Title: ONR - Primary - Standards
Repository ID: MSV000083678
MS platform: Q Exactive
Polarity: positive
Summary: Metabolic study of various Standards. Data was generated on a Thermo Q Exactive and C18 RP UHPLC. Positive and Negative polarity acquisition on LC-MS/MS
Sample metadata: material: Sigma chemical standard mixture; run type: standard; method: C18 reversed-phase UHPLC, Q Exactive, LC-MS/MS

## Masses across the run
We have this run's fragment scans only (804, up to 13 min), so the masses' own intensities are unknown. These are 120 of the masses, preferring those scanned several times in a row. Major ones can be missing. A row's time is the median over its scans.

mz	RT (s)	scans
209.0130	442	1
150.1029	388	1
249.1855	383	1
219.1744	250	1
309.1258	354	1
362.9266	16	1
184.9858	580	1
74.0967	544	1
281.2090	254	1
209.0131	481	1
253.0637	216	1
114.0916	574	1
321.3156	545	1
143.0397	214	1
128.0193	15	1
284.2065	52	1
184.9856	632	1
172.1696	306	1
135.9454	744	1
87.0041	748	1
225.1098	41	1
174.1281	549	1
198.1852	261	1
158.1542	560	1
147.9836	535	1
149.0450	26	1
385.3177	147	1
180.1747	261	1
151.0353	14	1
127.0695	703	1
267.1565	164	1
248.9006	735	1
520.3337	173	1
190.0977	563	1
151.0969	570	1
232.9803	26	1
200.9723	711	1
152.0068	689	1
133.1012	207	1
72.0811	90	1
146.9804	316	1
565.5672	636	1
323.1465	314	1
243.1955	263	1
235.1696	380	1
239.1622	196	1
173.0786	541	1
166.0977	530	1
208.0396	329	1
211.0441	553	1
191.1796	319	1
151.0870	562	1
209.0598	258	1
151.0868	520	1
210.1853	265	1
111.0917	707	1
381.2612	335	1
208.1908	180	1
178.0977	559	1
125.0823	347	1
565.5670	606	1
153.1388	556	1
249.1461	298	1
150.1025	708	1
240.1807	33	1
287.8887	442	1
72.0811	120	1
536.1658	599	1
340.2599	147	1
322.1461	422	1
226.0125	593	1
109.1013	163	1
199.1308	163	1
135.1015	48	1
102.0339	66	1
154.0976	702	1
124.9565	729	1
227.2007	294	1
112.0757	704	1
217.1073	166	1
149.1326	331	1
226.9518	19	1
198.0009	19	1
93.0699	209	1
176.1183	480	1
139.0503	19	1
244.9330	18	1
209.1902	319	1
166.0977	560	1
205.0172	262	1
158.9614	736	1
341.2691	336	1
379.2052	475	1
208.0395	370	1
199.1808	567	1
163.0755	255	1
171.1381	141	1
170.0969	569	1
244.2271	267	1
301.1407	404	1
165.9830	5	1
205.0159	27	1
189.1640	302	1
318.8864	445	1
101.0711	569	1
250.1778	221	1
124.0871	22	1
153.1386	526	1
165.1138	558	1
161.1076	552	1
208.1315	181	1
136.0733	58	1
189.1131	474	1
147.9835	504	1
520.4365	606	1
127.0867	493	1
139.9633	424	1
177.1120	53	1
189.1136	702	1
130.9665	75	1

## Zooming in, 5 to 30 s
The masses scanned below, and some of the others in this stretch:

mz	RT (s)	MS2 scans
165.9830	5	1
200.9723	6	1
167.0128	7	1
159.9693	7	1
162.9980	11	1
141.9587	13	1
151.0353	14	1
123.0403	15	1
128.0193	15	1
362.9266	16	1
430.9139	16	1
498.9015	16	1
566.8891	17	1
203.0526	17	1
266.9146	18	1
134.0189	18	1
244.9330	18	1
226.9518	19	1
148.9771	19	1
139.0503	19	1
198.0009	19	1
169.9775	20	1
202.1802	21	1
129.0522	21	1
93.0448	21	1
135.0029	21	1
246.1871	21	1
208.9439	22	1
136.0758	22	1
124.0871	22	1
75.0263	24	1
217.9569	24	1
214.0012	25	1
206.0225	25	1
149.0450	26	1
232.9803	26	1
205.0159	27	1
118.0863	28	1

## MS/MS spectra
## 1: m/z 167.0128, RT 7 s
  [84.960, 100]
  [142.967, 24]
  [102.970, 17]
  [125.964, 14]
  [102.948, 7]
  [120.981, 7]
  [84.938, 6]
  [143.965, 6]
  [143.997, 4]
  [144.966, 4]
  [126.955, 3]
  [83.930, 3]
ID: Likely inorganic or metal-containing ion. Estimated probability 0.80.

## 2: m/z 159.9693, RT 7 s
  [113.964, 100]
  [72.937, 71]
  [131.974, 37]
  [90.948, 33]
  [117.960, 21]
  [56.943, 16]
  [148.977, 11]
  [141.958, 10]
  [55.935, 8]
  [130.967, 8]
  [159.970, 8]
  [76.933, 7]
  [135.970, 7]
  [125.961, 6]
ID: Likely inorganic or metal-containing ion. Estimated probability 0.80.

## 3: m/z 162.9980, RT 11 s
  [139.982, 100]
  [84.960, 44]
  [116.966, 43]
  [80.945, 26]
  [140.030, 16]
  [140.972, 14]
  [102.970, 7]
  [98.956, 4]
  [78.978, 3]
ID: Likely inorganic or metal-containing ion. Estimated probability 0.80.

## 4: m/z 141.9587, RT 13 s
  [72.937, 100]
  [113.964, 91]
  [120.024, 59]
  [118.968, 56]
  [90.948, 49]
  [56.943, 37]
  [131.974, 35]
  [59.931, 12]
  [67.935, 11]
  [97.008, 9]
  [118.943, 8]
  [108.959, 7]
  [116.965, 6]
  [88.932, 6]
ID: Likely inorganic or metal-containing ion. Estimated probability 0.80.

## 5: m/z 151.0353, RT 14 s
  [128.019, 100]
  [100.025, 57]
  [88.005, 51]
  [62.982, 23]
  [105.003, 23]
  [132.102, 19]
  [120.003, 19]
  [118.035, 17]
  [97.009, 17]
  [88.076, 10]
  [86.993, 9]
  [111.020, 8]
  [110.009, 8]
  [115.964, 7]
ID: Probably not a sample metabolite as such: magnesium adduct ion, MgC5H7N2O2+. A better scan would help confirm this. Estimated probability 0.77.

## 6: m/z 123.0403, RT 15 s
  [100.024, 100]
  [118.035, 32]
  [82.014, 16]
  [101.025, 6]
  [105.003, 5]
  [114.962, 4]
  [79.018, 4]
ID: Probably not a sample metabolite as such: magnesium adduct ion, MgC4H7N2O+. Estimated probability 0.89.

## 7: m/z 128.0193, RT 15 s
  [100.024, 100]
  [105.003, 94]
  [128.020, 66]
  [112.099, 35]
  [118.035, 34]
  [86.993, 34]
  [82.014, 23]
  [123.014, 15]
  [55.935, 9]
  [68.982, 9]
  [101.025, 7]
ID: Probably not a sample metabolite as such: magnesium adduct ion, MgC3H6NO3+. Estimated probability 0.73.

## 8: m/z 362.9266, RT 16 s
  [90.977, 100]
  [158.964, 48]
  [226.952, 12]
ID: Likely salt cluster ion. Estimated probability 0.94.

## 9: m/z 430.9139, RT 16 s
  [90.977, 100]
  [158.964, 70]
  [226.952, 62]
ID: Likely salt cluster ion. Estimated probability 0.84.

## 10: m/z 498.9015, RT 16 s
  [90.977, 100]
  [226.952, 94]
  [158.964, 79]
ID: Likely salt cluster ion. Estimated probability 0.96.

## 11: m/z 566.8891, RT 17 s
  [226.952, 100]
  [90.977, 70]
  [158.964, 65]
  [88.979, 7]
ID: Likely salt cluster ion. Estimated probability 0.80.

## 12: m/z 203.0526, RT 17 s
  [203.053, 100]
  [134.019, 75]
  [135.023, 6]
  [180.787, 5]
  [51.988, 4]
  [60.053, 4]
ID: Tentative composition C12H11OS+. Estimated probability 0.62.
Structure candidates for C12H10OS [M+H]+, most likely first: 4-(1-benzothiophen-6-yl)but-3-enal, O=CCC=Cc1ccc2ccsc2c1: 0.26; 1-(1-benzothiophen-7-yl)-2-methylprop-2-en-1-one, C=C(C)C(=O)c1cccc2ccsc12: 0.04; 2-(1-benzothiophen-2-yl)but-3-yn-2-ol, C#CC(C)(O)c1cc2ccccc2s1: 0.03; something else: 0.67
Peak assignments: 203.053 precursor; 134.019 C8H6S+•

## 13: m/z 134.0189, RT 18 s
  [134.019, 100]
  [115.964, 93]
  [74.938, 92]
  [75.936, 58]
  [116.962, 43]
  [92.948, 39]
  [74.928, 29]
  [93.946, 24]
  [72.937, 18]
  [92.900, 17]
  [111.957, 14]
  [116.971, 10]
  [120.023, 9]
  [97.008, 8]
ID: Likely inorganic or metal-containing ion. Estimated probability 0.80.

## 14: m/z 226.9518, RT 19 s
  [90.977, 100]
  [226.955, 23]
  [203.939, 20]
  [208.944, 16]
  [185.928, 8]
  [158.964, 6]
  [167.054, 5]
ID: Likely salt cluster ion. Estimated probability 0.97.

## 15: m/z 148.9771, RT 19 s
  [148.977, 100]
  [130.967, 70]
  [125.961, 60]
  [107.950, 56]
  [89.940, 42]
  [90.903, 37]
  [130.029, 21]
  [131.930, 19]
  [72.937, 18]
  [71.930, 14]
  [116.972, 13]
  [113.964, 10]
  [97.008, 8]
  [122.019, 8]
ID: Likely inorganic or metal-containing ion. Estimated probability 0.80.

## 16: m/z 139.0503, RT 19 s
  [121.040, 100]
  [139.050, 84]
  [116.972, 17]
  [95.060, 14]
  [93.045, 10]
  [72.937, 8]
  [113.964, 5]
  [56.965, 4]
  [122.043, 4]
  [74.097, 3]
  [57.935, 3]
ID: [M+H]+ of C6H6N2O2; best candidate, uncertain: Urocanic acid, O=C(O)C=Cc1cnc[nH]1. A better scan would help confirm this. Estimated probability 0.64.
Structure candidates for C6H6N2O2 [M+H]+, most likely first: Urocanic acid, O=C(O)C=Cc1cnc[nH]1: 0.64; 2-(1H-pyrimidin-6-ylidene)acetic acid, O=C(O)C=C1C=CN=CN1: 0.08; something else: 0.28
Peak assignments: 139.050 precursor; 121.040 C6H5N2O+; 95.060 C5H7N2+; 93.045 C5H5N2+

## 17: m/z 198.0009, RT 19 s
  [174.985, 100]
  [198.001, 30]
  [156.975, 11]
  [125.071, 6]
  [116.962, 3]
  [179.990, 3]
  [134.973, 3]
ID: Likely inorganic or metal-containing ion. Estimated probability 0.80.

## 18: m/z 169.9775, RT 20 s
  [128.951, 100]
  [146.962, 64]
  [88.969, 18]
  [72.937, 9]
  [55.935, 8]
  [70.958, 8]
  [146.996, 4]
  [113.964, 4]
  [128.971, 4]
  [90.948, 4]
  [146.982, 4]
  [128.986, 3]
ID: Likely inorganic or metal-containing ion. Estimated probability 0.80.

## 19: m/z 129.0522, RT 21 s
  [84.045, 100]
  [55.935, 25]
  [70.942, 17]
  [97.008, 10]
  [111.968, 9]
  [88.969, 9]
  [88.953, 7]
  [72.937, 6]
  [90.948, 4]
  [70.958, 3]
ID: Tentative composition C4H10NaO3+. This spectrum alone may not be enough to confirm it. Some main peaks are unassigned, so the spectrum may be mixed.

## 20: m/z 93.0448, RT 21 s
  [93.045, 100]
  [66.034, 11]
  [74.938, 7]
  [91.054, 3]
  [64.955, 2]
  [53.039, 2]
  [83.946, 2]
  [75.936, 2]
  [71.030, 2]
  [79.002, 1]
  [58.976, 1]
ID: Likely formula C5H4N2 ([M+H]+, ion C5H5N2+).

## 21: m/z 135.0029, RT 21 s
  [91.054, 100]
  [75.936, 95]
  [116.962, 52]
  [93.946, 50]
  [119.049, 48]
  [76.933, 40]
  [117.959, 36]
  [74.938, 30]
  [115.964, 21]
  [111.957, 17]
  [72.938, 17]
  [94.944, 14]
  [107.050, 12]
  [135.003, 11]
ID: Likely inorganic or metal-containing ion. Estimated probability 0.80.

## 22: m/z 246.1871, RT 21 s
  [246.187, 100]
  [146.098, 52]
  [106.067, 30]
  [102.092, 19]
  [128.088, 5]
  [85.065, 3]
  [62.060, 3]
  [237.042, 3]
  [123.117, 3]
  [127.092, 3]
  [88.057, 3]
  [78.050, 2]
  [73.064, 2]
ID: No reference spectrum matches. Formula: undetermined.

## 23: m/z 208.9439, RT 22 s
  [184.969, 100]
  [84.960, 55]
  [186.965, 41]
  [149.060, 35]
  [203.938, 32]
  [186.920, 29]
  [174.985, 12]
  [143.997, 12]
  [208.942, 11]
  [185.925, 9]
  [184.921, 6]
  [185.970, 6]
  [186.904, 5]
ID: Likely inorganic or metal-containing ion. Estimated probability 0.80.

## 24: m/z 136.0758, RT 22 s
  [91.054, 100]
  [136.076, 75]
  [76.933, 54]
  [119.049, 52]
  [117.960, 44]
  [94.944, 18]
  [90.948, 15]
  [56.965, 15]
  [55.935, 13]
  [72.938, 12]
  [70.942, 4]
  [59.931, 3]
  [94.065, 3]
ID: Ion formula C8H10NO+; adduct and structure open.

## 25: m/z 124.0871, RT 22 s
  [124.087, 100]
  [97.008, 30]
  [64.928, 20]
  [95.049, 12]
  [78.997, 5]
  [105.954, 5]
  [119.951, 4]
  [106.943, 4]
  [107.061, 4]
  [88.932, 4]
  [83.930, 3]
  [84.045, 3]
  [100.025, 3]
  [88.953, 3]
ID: Ion formula C6H10N3+; adduct and structure open. A better scan would help confirm this.

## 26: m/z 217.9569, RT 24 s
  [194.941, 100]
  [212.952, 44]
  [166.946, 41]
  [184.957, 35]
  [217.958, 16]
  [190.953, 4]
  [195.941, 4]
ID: Likely inorganic or metal-containing ion. Estimated probability 0.80.

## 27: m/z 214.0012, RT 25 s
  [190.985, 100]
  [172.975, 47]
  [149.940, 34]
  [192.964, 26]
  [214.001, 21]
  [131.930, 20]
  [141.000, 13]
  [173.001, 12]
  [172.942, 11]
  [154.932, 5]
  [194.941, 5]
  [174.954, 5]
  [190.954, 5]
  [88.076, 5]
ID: Likely inorganic or metal-containing ion. Estimated probability 0.80.

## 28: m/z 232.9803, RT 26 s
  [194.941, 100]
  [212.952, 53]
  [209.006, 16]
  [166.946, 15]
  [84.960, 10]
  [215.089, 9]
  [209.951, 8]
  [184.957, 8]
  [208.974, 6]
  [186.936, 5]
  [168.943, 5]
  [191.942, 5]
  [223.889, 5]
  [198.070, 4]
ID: Likely inorganic or metal-containing ion. Estimated probability 0.80.

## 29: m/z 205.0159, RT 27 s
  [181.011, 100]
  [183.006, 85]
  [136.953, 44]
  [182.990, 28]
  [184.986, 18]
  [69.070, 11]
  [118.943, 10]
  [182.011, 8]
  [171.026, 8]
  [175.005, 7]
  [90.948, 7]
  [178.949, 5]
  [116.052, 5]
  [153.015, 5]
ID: Probably not a sample metabolite as such: iron adduct ion, FeC6H13O4+. Estimated probability 0.93.

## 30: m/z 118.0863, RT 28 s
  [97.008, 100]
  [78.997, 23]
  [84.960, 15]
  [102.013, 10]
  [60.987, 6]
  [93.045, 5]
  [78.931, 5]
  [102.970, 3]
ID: Tentative composition C5H12NO2+. Some main peaks are unassigned, so the spectrum may be mixed.

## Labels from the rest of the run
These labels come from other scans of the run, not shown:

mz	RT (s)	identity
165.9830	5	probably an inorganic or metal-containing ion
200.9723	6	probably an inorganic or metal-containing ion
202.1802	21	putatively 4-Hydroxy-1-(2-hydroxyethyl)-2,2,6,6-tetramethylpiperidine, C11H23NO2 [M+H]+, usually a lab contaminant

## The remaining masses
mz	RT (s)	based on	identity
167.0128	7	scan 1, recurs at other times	probably an inorganic or metal-containing ion (perhaps background, or a peak's tail)
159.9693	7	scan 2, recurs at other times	probably an inorganic or metal-containing ion (perhaps background, or a peak's tail)
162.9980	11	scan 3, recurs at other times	probably an inorganic or metal-containing ion (perhaps background, or a peak's tail)
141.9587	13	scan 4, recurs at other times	probably an inorganic or metal-containing ion (perhaps background, or a peak's tail)
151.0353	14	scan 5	probably a magnesium adduct ion
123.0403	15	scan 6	probably a magnesium adduct ion
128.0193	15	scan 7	probably a magnesium adduct ion
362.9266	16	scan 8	probably a salt cluster ion
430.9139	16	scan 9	probably a salt cluster ion
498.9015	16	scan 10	probably a salt cluster ion
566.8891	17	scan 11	probably a salt cluster ion
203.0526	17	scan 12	tentatively C12H11OS+
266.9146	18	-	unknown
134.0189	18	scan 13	probably an inorganic or metal-containing ion
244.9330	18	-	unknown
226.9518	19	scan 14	probably a salt cluster ion
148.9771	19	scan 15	probably an inorganic or metal-containing ion
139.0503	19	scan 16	tentatively Urocanic acid, C6H6N2O2 [M+H]+
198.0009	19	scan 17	probably an inorganic or metal-containing ion
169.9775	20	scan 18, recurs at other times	probably an inorganic or metal-containing ion (perhaps background, or a peak's tail)
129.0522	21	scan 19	tentatively C4H10NaO3+ (the spectrum may be mixed)
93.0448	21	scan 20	probably C5H4N2 [M+H]+
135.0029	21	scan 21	probably an inorganic or metal-containing ion
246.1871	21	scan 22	unknown
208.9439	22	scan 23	probably an inorganic or metal-containing ion
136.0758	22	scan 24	probably C8H10NO+
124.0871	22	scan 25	probably C6H10N3+
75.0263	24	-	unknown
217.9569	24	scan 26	probably an inorganic or metal-containing ion
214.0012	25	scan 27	probably an inorganic or metal-containing ion
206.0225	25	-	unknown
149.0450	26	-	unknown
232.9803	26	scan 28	probably an inorganic or metal-containing ion
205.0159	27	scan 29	probably an iron adduct ion
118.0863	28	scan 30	tentatively C5H12NO2+ (the spectrum may be mixed)